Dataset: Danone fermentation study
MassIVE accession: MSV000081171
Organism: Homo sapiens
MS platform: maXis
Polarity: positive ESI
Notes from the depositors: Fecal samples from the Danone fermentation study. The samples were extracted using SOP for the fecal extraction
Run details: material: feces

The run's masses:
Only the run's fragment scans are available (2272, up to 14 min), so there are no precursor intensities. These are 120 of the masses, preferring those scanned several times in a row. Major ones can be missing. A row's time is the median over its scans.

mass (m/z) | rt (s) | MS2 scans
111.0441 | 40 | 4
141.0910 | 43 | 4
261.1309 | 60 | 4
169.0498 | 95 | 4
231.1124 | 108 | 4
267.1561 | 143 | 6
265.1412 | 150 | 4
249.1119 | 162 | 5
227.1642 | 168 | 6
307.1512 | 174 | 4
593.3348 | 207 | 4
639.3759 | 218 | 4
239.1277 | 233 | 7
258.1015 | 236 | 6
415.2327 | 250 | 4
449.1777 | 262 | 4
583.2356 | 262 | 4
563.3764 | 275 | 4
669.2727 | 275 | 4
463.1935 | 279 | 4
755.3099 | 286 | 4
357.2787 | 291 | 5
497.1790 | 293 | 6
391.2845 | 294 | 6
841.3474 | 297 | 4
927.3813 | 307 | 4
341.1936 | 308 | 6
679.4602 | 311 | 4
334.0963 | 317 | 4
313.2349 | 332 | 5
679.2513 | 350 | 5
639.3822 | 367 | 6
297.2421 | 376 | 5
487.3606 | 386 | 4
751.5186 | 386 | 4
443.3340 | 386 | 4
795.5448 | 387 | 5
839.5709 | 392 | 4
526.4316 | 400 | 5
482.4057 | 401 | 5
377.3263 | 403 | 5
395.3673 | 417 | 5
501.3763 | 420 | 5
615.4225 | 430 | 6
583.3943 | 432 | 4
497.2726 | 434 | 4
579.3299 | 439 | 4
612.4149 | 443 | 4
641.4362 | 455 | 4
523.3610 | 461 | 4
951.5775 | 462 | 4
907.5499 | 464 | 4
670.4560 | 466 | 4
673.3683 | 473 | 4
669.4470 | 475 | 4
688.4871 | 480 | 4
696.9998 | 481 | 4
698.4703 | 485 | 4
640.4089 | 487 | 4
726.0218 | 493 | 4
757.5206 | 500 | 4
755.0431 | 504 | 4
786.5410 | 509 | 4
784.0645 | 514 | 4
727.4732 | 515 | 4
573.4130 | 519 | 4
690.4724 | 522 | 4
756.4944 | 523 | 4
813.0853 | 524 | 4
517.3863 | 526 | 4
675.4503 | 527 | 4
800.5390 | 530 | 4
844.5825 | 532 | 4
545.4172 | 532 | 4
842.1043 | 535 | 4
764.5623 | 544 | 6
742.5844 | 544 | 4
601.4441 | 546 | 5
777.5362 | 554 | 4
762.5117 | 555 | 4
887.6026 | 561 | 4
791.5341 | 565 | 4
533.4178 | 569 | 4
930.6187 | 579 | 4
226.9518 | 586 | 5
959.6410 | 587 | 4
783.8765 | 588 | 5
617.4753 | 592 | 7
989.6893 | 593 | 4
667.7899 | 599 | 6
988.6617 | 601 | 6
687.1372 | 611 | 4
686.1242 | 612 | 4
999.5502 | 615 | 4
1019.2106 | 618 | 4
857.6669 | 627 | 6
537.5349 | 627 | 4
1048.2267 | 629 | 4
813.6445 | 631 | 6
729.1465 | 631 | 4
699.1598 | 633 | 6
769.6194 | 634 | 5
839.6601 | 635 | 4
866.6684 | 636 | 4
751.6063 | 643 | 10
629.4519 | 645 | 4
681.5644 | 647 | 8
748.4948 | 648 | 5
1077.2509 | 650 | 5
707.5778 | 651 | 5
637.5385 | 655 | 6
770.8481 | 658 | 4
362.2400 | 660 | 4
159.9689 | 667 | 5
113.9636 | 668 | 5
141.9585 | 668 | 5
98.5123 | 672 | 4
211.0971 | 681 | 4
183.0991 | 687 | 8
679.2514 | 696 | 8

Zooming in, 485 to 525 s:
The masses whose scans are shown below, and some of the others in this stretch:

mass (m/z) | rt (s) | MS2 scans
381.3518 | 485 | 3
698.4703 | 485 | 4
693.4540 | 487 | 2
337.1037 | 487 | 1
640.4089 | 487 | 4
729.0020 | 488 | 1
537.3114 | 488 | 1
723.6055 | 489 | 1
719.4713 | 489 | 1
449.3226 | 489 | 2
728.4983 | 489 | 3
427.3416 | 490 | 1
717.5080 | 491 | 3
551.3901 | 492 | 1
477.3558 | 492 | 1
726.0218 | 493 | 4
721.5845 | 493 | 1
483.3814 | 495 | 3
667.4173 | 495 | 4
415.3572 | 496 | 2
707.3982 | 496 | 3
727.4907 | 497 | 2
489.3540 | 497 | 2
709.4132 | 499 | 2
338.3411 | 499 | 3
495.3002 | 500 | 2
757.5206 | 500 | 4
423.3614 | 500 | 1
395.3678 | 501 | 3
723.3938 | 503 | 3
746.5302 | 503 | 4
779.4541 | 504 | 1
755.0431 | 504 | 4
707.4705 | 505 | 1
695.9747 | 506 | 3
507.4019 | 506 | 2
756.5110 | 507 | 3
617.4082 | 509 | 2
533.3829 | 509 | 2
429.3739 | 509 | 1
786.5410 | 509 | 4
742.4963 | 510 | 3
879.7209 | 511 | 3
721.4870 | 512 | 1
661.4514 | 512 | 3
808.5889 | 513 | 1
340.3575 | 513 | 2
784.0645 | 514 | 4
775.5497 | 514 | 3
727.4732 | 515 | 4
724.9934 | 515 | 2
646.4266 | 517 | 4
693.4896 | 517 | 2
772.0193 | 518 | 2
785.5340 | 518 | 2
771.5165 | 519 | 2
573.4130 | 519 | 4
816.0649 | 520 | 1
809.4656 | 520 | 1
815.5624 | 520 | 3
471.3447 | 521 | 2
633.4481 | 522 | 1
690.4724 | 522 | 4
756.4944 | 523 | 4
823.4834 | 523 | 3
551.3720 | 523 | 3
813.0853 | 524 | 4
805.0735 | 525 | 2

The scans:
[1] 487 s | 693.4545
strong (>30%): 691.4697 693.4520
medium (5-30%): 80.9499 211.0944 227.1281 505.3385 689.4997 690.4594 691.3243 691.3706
Ion formula C37H66NaO10+; adduct and structure open. This scan alone may not settle the call.

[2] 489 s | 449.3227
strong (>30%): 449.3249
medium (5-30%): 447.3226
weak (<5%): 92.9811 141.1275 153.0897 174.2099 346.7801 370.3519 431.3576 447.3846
Best ion formula, uncertain: C25H46NaO5+. Another ion of the same compound would help confirm this.

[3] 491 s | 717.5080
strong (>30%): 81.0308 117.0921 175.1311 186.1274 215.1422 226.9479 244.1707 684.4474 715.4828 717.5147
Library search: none. No formula scored well.

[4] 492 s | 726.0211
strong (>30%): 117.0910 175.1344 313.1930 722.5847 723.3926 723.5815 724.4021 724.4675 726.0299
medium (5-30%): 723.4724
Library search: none. No formula scored well. Small ions: 117.0910 C6H13O2+.

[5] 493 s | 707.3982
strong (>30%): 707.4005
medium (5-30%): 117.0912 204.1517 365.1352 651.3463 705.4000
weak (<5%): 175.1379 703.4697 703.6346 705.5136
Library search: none. No formula scored well. Small ions: 117.0912 C6H13O2+.

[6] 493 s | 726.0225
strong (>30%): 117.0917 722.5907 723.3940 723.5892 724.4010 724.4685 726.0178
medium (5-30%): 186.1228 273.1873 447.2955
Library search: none. No formula scored well. Small ions: 117.0917 C6H13O2+.

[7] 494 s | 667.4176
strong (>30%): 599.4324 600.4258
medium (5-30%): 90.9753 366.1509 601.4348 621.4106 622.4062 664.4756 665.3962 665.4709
Best ion formula, uncertain: C38H60NaO8+. This scan alone may not settle the call. (p = 0.81).
Annotated peaks:
  599.4324 C37H59O6+
  621.4106 C37H58NaO6+

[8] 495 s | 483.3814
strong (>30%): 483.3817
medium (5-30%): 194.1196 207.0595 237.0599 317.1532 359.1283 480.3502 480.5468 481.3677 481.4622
Best ion formula, uncertain: C32H51O3+. This scan alone may not settle the call.

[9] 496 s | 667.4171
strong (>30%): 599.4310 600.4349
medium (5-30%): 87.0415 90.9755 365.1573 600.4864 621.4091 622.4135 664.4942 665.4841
Best ion formula, uncertain: C38H60NaO8+. This scan alone may not settle the call. (p = 0.81).
Annotated peaks:
  599.4310 C37H59O6+
  621.4091 C37H58NaO6+

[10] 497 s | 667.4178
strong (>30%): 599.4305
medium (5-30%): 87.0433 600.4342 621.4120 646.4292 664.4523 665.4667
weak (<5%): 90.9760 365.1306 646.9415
Best ion formula, uncertain: C38H60NaO8+. This scan alone may not settle the call. (p = 0.80).
Annotated peaks:
  87.0433 C4H7O2+
  621.4120 C37H58NaO6+

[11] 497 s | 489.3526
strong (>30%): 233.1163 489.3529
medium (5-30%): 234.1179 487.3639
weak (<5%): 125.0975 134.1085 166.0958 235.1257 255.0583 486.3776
C28H50NaO5+; most likely C28H50O5 as [M+Na]+. No structure assigned. This scan alone may not settle the call. (p = 0.71).
Annotated peaks:
  233.1163 C14H17O3+
  489.3529 C28H50NaO5+ precursor

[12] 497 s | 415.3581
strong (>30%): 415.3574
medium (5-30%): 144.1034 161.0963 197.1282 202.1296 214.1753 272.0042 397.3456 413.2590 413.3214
Best ion formula, uncertain: C28H47O2+.

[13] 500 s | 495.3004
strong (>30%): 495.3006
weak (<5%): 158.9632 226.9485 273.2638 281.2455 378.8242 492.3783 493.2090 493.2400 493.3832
Ion formula C29H45NaO3P+; adduct and structure open. Another ion of the same compound would help confirm this.

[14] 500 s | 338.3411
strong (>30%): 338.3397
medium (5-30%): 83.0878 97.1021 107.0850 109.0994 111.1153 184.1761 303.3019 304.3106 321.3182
Ion formula C22H44NO+; adduct and structure open.

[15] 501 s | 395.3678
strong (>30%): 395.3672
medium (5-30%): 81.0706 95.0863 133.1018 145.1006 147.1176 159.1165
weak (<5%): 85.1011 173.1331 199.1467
Best ion formula, uncertain: C29H47+. (p = 0.88). Class: Steroids and steroid derivatives.
Chance of each structure:
  0.19 Ikshusterol, CCC(CCC(C)C1CCC2C3C(O)C=C4CC(O)CCC4(C)C3CCC12C)C(C)C as [M+H-2H2O]+
  0.04 Stigmast-4-ene-3,6-diol, CCC(CCC(C)C1CCC2C3CC(O)C4=CC(O)CCC4(C)C3CCC12C)C(C)C as [M+H-2H2O]+
  0.04 CCC(CCC(C)C1CCC2C3C=CC4=CC=CCC4(C)C3CCC12C)C(C)C as [M+H]+
  0.73 not listed
Annotated peaks:
  81.0706 C6H9+
  85.1011 C6H13+
  95.0863 C7H11+
  133.1018 C10H13+
  145.1006 C11H13+
  147.1176 C11H15+
  159.1165 C12H15+
  173.1331 C13H17+
  395.3672 C29H47+ precursor

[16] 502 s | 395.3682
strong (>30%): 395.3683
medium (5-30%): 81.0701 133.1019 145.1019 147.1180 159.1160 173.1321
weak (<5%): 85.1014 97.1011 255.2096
Best ion formula, uncertain: C29H47+. (p = 0.88). Class: Steroids and steroid derivatives.
Chance of each structure:
  0.19 Ikshusterol, CCC(CCC(C)C1CCC2C3C(O)C=C4CC(O)CCC4(C)C3CCC12C)C(C)C as [M+H-2H2O]+
  0.04 Stigmast-4-ene-3,6-diol, CCC(CCC(C)C1CCC2C3CC(O)C4=CC(O)CCC4(C)C3CCC12C)C(C)C as [M+H-2H2O]+
  0.04 CCC(CCC(C)C1CCC2C3C=CC4=CC=CCC4(C)C3CCC12C)C(C)C as [M+H]+
  0.73 not listed
Annotated peaks:
  81.0701 C6H9+
  85.1014 C6H13+
  97.1011 C7H13+
  133.1019 C10H13+
  145.1019 C11H13+
  159.1160 C12H15+
  173.1321 C13H17+
  255.2096 C19H27+
  395.3683 C29H47+ precursor

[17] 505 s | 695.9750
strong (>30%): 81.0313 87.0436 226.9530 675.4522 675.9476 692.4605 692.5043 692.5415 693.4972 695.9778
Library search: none. No formula scored well. Small ions: 87.0436 C4H7O2+.

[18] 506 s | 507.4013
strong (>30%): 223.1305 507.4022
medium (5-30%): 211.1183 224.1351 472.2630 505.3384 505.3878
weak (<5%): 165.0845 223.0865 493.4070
C29H56NaO5+; most likely C29H56O5 as [M+Na]+. No structure assigned. This scan alone may not settle the call. (p = 0.79).
Annotated peaks:
  223.1305 C11H20NaO3+
  507.4022 C29H56NaO5+ precursor

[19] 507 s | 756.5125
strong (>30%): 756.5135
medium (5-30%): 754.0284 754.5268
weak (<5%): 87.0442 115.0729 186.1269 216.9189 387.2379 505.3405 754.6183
Best ion formula, uncertain: C41H75NO9P+. This scan alone may not settle the call.

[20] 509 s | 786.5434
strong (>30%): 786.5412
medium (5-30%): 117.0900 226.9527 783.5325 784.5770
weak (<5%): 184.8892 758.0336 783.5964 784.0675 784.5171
Best ion formula, uncertain: C46H77NO7P+. This scan alone may not settle the call.

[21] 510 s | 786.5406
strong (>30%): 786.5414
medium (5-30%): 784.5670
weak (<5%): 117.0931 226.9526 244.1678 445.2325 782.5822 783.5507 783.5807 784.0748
Best ion formula, uncertain: C46H77NO7P+. This scan alone may not settle the call.

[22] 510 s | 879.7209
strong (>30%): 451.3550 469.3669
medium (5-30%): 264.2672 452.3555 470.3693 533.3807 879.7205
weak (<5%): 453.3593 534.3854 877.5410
Best ion formula, uncertain: C58H96NaO4+. (p = 0.88) Class: Steroids and steroid derivatives.

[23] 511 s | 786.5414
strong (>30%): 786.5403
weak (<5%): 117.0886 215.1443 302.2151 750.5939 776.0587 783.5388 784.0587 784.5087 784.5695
Best ion formula, uncertain: C46H77NO7P+. This scan alone may not settle the call.

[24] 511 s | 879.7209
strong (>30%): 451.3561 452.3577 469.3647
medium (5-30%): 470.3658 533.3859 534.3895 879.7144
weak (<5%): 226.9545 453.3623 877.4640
Best ion formula, uncertain: C58H96NaO4+. (p = 0.88) Class: Steroids and steroid derivatives.

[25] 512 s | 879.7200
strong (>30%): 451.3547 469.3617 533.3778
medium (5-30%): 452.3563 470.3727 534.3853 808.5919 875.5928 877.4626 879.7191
Best ion formula, uncertain: C58H96NaO4+.

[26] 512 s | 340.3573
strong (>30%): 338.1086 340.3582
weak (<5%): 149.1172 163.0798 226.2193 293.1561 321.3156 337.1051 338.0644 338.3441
Best ion formula, uncertain: C22H46NO+. This scan alone may not settle the call.

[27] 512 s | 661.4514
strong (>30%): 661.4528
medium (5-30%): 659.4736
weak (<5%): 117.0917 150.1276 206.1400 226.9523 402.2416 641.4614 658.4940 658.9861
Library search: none. No formula scored well. Small ions: 150.1276 C10H16N+, 117.0917 C6H13O2+.

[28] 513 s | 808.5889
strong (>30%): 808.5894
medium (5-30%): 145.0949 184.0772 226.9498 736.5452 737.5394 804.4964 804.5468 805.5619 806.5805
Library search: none. No formula scored well.

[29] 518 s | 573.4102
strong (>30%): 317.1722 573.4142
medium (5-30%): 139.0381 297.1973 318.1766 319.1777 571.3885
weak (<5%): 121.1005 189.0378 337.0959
Best ion formula, uncertain: C33H58NaO6+. This scan alone may not settle the call. (p = 0.75).
Annotated peaks:
  121.1005 C9H13+
  139.0381 C7H7O3+
  189.0378 C5H10NaO6+
  317.1722 C17H26NaO4+
  573.4142 C33H58NaO6+ precursor

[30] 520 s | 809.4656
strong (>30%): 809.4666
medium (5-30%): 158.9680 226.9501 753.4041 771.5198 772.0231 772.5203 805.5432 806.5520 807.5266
Best ion formula, uncertain: C43H69O14+. This scan alone may not settle the call.

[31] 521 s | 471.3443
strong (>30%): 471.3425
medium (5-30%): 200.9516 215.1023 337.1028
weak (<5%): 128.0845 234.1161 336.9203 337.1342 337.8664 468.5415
Best ion formula, uncertain: C28H48NaO4+. This scan alone may not settle the call.

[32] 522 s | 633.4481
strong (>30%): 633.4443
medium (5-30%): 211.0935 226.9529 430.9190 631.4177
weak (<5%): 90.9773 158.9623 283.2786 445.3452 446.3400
Best ion formula, uncertain: C39H62NaO5+. Another ion of the same compound would help confirm this.

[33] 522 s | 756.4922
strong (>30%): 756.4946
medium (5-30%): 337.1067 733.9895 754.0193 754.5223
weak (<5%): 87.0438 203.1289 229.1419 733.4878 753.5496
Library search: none. No formula scored well. Small ions: 87.0438 C4H7O2+.

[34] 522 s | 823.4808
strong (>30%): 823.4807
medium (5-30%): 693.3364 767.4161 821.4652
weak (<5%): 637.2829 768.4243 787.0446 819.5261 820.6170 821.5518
Best ion formula, uncertain: C42H72NaO14+.

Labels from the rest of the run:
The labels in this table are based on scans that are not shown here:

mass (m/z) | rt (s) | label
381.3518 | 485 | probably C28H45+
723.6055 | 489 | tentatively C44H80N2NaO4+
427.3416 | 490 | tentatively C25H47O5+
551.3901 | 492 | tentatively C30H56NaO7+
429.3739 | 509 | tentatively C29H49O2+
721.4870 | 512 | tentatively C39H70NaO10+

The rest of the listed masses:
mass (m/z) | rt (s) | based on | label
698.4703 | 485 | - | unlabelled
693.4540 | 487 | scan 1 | probably C37H66NaO10+
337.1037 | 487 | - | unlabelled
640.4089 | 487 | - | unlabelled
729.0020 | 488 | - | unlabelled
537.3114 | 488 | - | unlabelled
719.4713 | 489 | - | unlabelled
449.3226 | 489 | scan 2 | tentatively C25H46NaO5+
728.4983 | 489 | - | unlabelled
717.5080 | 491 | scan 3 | unlabelled
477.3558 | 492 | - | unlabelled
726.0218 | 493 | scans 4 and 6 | unlabelled
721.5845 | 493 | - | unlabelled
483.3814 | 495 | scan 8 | tentatively C32H51O3+
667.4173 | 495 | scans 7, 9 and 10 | tentatively C38H60NaO8+
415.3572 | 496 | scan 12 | tentatively C28H47O2+
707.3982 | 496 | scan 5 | unlabelled
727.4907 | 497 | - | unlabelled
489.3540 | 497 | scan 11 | probably C28H50O5 [M+Na]+
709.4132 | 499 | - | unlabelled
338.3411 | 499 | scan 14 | probably C22H44NO+
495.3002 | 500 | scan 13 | probably C29H45NaO3P+
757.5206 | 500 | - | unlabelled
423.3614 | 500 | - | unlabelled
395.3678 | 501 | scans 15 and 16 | tentatively C29H47+
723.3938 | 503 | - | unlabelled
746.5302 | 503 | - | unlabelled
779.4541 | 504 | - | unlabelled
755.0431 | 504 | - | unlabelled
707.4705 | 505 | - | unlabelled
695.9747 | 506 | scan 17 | unlabelled
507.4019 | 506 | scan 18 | probably C29H56O5 [M+Na]+
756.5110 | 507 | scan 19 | tentatively C41H75NO9P+
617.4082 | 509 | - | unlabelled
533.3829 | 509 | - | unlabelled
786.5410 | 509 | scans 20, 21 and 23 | tentatively C46H77NO7P+
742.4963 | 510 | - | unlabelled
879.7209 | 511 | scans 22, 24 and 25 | tentatively C58H96NaO4+
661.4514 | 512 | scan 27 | unlabelled
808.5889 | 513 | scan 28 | unlabelled
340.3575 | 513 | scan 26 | tentatively C22H46NO+
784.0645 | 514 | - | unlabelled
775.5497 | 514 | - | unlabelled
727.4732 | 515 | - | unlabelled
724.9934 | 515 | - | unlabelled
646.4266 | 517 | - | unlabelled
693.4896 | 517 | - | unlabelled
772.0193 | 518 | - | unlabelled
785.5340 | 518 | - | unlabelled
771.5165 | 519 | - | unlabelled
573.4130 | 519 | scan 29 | tentatively C33H58NaO6+
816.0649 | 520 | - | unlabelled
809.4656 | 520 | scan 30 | tentatively C43H69O14+
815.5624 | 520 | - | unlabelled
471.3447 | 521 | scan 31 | tentatively C28H48NaO4+
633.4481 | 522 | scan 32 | tentatively C39H62NaO5+
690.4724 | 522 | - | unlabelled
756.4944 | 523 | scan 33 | unlabelled
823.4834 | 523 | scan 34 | tentatively C42H72NaO14+
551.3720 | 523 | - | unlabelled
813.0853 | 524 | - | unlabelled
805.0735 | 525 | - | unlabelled